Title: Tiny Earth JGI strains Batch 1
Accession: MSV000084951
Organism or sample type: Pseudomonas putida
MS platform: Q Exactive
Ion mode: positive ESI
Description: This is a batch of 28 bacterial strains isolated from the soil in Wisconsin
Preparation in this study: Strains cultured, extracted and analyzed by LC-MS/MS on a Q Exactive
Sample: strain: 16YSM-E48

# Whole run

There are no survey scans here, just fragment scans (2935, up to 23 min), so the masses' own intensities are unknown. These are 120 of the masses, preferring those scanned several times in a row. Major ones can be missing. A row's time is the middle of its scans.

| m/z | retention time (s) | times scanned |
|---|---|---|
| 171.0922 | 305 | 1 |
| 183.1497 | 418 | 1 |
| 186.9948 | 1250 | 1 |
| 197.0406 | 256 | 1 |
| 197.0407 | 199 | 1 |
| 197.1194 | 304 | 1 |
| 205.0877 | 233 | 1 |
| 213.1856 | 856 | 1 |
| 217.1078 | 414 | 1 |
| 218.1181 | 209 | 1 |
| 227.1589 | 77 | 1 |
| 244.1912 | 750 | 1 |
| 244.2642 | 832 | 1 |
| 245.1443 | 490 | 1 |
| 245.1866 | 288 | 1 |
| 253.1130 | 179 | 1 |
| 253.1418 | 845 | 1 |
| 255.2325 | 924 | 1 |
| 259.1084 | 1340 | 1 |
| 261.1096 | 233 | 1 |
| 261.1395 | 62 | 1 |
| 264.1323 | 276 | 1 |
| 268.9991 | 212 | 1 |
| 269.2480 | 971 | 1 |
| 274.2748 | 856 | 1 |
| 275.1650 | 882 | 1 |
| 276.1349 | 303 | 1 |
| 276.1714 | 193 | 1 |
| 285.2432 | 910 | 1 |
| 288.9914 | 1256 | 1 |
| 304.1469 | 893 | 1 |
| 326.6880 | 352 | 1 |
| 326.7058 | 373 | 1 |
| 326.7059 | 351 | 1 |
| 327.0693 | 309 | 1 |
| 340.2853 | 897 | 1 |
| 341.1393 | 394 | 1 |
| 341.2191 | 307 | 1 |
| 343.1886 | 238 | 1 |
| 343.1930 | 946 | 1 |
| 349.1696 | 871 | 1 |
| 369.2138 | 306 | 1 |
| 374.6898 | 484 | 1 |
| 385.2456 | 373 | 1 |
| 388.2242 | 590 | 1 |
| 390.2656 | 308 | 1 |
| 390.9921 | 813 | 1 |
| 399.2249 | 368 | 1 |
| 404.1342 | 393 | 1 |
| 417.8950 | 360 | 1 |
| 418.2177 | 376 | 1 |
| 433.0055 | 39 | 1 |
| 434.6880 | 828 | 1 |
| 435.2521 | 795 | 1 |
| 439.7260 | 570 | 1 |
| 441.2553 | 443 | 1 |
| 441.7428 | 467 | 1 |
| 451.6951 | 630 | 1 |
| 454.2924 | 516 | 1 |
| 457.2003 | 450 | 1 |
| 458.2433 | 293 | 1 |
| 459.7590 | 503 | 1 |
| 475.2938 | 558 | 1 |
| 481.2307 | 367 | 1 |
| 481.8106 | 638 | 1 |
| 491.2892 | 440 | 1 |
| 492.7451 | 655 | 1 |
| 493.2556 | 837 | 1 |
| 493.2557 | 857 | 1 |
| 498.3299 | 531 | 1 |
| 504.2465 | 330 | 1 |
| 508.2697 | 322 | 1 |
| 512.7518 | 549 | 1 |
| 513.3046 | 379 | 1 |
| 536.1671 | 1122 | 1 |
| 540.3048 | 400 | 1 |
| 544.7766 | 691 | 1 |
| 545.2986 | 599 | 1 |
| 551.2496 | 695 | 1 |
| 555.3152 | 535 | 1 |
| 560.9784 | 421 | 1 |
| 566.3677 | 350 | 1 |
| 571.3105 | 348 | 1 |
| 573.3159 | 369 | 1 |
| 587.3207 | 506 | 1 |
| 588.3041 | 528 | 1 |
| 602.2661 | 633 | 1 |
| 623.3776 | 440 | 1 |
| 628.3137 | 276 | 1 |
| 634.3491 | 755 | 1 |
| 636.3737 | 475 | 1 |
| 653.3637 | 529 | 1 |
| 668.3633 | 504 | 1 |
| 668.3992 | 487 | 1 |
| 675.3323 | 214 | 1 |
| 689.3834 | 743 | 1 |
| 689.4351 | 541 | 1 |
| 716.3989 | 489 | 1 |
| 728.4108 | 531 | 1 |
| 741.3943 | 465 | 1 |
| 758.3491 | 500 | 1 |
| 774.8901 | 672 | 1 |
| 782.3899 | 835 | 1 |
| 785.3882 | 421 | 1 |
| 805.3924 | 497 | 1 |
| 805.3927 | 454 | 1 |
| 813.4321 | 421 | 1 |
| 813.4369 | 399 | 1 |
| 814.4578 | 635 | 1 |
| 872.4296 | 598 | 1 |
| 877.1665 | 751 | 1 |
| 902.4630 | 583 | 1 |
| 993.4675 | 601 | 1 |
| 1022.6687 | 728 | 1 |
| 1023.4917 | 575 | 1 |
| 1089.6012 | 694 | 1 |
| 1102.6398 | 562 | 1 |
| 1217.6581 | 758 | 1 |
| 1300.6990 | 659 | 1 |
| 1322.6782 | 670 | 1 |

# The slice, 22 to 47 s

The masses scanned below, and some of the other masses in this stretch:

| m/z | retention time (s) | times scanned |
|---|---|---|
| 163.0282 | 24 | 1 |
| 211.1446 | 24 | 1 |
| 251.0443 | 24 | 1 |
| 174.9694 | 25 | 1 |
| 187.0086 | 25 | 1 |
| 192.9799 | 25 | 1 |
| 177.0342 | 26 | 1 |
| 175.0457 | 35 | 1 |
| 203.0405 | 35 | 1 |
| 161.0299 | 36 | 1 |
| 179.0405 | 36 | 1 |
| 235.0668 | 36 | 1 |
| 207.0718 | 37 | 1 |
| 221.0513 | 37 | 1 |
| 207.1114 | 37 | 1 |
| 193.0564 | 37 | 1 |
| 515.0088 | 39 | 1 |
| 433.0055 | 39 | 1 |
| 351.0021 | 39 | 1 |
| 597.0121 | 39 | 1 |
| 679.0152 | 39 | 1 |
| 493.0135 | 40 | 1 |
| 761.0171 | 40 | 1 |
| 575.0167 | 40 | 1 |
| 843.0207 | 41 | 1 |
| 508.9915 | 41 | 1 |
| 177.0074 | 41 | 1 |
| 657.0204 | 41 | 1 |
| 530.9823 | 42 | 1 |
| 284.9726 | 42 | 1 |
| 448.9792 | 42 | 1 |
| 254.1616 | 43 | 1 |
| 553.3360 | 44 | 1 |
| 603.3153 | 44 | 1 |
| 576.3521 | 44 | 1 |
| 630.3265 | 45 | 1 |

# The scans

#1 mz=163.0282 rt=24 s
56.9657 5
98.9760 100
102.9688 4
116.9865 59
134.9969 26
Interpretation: Reads as inorganic or metal-containing ion.

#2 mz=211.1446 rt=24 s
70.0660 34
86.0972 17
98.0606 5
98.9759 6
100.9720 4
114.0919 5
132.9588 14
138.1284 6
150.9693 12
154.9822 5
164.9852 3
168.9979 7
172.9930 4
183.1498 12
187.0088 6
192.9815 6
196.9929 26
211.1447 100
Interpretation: Tentatively Cyclo(proline-leucine), CC(C)CC1NC(=O)C2CCCN2C1=O or a related isomer (C11H18N2O2, [M+H]+).

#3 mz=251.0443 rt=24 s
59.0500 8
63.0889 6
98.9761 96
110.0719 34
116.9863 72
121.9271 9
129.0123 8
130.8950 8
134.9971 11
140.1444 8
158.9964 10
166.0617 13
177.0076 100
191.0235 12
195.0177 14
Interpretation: Mass differences fit C2H4O2 to 191.0235. Fragments with one fitting formula: 110.0719 C5H8N3+. No confident formula. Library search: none.

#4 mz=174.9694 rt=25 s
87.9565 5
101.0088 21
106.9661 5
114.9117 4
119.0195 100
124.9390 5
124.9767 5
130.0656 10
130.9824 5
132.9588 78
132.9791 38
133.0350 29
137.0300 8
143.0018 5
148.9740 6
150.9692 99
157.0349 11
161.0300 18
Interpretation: Likely iron adduct ion: FeC4H7O4+.

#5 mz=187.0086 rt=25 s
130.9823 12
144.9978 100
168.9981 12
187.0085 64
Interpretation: Reads as inorganic or metal-containing ion. A better scan would help confirm this.

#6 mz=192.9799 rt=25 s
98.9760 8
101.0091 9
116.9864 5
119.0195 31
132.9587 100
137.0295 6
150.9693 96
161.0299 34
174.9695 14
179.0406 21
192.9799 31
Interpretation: Likely iron adduct ion: FeC4H9O5+.

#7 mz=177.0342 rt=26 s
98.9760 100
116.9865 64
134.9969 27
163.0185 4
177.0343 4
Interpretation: Likely calcium adduct ion: CaC7H9N2O+.

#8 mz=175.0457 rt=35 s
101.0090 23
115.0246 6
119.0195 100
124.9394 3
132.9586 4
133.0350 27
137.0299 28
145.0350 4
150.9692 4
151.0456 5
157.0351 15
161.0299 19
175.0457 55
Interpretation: Reads as inorganic or metal-containing ion. A better scan would help confirm this.

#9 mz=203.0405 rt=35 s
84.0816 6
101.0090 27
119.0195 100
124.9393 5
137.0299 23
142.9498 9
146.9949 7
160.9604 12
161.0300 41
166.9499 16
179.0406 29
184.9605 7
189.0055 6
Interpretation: Mass differences fit C2H2O to 161.0300. No confident formula. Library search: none.

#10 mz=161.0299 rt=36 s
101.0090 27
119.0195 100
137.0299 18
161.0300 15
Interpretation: Likely magnesium adduct ion: MgC4H9O5+.

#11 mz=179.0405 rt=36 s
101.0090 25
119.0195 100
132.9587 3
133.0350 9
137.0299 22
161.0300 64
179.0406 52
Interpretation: Mass differences fit H2O to 161.0300, C2H2O to 137.0299, C2H4O2 to 119.0195. No confident formula. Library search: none.

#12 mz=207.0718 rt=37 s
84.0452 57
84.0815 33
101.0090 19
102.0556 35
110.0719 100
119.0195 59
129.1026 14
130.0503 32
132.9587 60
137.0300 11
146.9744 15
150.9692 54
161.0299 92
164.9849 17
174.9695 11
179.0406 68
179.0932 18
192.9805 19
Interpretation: Mass differences fit C2H4 to 179.0406, C2H6O to 161.0299. No confident formula. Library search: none.

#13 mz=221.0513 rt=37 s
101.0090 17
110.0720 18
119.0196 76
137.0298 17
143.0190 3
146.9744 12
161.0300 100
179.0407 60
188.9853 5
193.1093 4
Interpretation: Mass differences fit C2H2O to 179.0407, C2H4O2 to 161.0300. No confident formula. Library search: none.

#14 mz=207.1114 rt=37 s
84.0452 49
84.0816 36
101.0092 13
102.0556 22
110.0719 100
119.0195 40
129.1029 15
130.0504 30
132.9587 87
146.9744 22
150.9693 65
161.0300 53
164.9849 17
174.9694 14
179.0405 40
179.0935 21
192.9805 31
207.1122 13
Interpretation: Fragments with one fitting formula: 129.1029 C6H13N2O+, 102.0556 C4H8NO2+, 84.0452 C4H6NO+. No confident formula. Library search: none.

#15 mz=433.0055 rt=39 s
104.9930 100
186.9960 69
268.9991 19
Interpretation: Likely salt cluster ion: C10H15O10Na6+.

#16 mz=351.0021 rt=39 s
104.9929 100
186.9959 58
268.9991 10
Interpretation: Likely salt cluster ion: C8H12O8Na5+.

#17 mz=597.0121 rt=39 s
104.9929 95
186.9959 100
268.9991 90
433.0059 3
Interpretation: Likely salt cluster ion: C14H21O14Na8+.

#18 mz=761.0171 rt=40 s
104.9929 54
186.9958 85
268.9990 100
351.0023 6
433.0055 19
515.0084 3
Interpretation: Likely salt cluster ion: C18H27O18Na10+.

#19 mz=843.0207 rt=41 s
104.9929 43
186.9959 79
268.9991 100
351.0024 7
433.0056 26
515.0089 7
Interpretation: Likely salt cluster ion: C20H30O20Na11+.

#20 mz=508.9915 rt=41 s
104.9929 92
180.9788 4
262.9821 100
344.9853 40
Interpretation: Reads as inorganic or metal-containing ion.

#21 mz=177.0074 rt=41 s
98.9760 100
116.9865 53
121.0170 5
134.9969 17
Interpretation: Likely calcium adduct ion: CaC4H9O5+.

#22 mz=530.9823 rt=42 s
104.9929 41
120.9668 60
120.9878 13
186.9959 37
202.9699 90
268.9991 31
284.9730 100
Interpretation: Reads as inorganic or metal-containing ion.

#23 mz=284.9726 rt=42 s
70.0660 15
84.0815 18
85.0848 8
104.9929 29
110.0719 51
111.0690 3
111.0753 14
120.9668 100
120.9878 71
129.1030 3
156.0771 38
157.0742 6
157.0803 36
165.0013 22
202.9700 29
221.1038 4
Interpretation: Reads as inorganic or metal-containing ion. A better scan would help confirm this.

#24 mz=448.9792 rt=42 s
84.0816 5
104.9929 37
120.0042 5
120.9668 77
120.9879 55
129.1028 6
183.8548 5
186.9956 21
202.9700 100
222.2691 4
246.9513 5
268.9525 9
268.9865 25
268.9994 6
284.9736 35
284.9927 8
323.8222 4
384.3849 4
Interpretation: Reads as inorganic or metal-containing ion.

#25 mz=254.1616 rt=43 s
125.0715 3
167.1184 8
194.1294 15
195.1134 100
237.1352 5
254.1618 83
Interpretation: Tentatively Verpacamide A, NC(N)=NCCCC1NC(=O)C2CCCN2C1=O or a related isomer (C11H19N5O2, [M+H]+). Class: Carboxylic acids and derivatives.
Peaks:
  167.1184: C9H15N2O+ loss of C2H5N3O
  194.1294: C10H16N3O+ loss of CH4N2O
  195.1134: C10H15N2O2+ loss of CH5N3
  237.1352: C11H17N4O2+ loss of NH3
  254.1618: C11H20N5O2+ precursor

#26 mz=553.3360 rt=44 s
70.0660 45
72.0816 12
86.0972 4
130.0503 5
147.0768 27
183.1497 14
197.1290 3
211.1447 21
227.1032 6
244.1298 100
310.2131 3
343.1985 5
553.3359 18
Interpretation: Tentatively CC(C)CC(N)C(=O)N1CCCC1C(=O)NC(C(=O)N1CCCC1C(=O)NC(CCC(N)=O)C(=O)O)C(C)C or a related isomer (C26H44N6O7, [M+H]+).
Peaks:
  70.0660: C4H8N+
  72.0816: C4H10N+
  130.0503: C5H8NO3+
  147.0768: C5H11N2O3+
  183.1497: C10H19N2O+
  211.1447: C11H19N2O2+
  227.1032: C10H15N2O4+
  244.1298: C10H18N3O4+
  343.1985: C15H27N4O5+
  553.3359: C26H45N6O7+ precursor
Candidates for C26H44N6O7 [M+H]+, with the chance of each:
  CC(C)CC(N)C(=O)N1CCCC1C(=O)NC(C(=O)N1CCCC1C(=O)NC(CCC(N)=O)C(=O)O)C(C)C (0.33)
  something else (0.67)

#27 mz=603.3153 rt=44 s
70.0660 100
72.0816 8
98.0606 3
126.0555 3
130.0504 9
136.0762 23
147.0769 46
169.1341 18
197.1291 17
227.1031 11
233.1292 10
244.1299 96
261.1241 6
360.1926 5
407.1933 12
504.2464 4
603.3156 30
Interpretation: Tentatively CC(C)C(N)C(=O)N1CCCC1C(=O)NC(Cc1ccc(O)cc1)C(=O)N1CCCC1C(=O)NC(CCC(N)=O)C(=O)O or a related isomer (C29H42N6O8, [M+H]+). Class: Polypeptides.
Peaks:
  70.0660: C4H8N+
  72.0816: C4H10N+
  130.0504: C5H8NO3+
  136.0762: C8H10NO+
  147.0769: C5H11N2O3+
  169.1341: C9H17N2O+
  197.1291: C10H17N2O2+
  227.1031: C10H15N2O4+
  233.1292: C13H17N2O2+
  244.1299: C10H18N3O4+
  261.1241: C14H17N2O3+
  360.1926: C19H26N3O4+
  407.1933: C19H27N4O6+ loss of C10H16N2O2
  603.3156: C29H43N6O8+ precursor
Candidates for C29H42N6O8 [M+H]+, with the chance of each:
  CC(C)C(N)C(=O)N1CCCC1C(=O)NC(Cc1ccc(O)cc1)C(=O)N1CCCC1C(=O)NC(CCC(N)=O)C(=O)O (0.46)
  something else (0.54)

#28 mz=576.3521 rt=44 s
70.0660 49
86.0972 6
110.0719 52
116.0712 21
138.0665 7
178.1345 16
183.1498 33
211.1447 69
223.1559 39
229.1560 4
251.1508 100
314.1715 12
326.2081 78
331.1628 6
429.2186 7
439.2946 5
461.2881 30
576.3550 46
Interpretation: Ion C28H46N7O6+, likely [M+H]+ of C28H45N7O6; structure open. Class: Polypeptides.
Peaks:
  70.0660: C4H8N+
  86.0972: C5H12N+
  110.0719: C5H8N3+
  116.0712: C5H10NO2+
  138.0665: C6H8N3O+
  178.1345: C10H16N3+
  183.1498: C10H19N2O+
  211.1447: C11H19N2O2+
  223.1559: C11H19N4O+
  229.1560: C11H21N2O3+
  314.1715: C14H24N3O5+
  326.2081: C16H28N3O4+
  331.1628: C13H23N4O6+
  461.2881: C23H37N6O4+ loss of C5H9NO2
  576.3550: C28H46N7O6+ precursor

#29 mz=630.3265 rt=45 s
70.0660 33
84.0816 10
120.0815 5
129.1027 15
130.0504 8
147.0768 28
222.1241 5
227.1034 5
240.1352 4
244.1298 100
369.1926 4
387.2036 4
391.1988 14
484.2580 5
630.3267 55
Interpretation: Ion C30H44N7O8+, likely [M+H]+ of C30H43N7O8; structure open. Class: Polypeptides.
Peaks:
  70.0660: C4H8N+
  84.0816: C5H10N+
  120.0815: C8H10N+
  129.1027: C6H13N2O+
  130.0504: C5H8NO3+
  147.0768: C5H11N2O3+
  222.1241: C11H16N3O2+
  227.1034: C10H15N2O4+
  244.1298: C10H18N3O4+
  391.1988: C19H27N4O5+
  484.2580: C25H34N5O5+ loss of C5H10N2O3
  630.3267: C30H44N7O8+ precursor
Candidates for C30H43N7O8 [M+H]+, with the chance of each:
  NCCCCC(NC(=O)C1CCC(=O)N1)C(=O)NC(Cc1ccccc1)C(=O)N1CCCC1C(=O)NC(CCC(N)=O)C(=O)O (in silico) (0.23)
  something else (0.77)

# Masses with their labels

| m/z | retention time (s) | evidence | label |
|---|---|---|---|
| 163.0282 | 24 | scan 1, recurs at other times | probably an inorganic or metal-containing ion (perhaps background, or a peak's tail) |
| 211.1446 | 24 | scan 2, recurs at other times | tentatively Cyclo(proline-leucine) or an isomer, C11H18N2O2 [M+H]+ (perhaps background, or a peak's tail) |
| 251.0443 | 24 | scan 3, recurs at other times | unknown (perhaps background, or a peak's tail) |
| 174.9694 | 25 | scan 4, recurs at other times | probably an iron adduct ion (perhaps background, or a peak's tail) |
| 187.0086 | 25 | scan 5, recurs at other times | probably an inorganic or metal-containing ion (perhaps background, or a peak's tail) |
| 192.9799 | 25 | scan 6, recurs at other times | probably an iron adduct ion (perhaps background, or a peak's tail) |
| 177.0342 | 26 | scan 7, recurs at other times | probably a calcium adduct ion (perhaps background, or a peak's tail) |
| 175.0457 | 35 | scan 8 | probably an inorganic or metal-containing ion |
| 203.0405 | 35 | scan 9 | unknown |
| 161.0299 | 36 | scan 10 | probably a magnesium adduct ion |
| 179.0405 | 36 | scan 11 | unknown |
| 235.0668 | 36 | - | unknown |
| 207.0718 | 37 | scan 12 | unknown |
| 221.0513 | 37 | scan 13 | unknown |
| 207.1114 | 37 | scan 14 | unknown |
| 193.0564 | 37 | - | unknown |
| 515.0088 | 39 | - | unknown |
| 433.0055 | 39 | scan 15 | probably a salt cluster ion |
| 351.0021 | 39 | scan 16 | probably a salt cluster ion |
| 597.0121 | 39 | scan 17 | probably a salt cluster ion |
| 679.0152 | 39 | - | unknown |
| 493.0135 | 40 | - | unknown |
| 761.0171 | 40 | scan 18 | probably a salt cluster ion |
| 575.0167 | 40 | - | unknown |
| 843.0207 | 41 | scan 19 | probably a salt cluster ion |
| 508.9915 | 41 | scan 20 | probably an inorganic or metal-containing ion |
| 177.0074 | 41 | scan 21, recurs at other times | probably a calcium adduct ion (perhaps background, or a peak's tail) |
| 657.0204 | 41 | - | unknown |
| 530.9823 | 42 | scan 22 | probably an inorganic or metal-containing ion |
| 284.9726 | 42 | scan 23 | probably an inorganic or metal-containing ion |
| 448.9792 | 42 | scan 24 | probably an inorganic or metal-containing ion |
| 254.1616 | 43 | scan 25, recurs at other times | tentatively Verpacamide A or an isomer, C11H19N5O2 [M+H]+ (perhaps background, or a peak's tail) |
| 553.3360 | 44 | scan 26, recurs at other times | tentatively CC(C)CC(N)C(=O)N1CCCC1C(=O)NC(C(=O)N1CCCC1C(=O)NC(CCC(N)=O)C(=O)O)C(C)C or an isomer, C26H44N6O7 [M+H]+ (perhaps background, or a peak's tail) |
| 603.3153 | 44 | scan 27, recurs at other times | tentatively CC(C)C(N)C(=O)N1CCCC1C(=O)NC(Cc1ccc(O)cc1)C(=O)N1CCCC1C(=O)NC(CCC(N)=O)C(=O)O or an isomer, C29H42N6O8 [M+H]+ (perhaps background, or a peak's tail) |
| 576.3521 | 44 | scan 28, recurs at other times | probably C28H45N7O6 [M+H]+ (perhaps background, or a peak's tail) |
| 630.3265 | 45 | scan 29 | probably C30H43N7O8 [M+H]+ |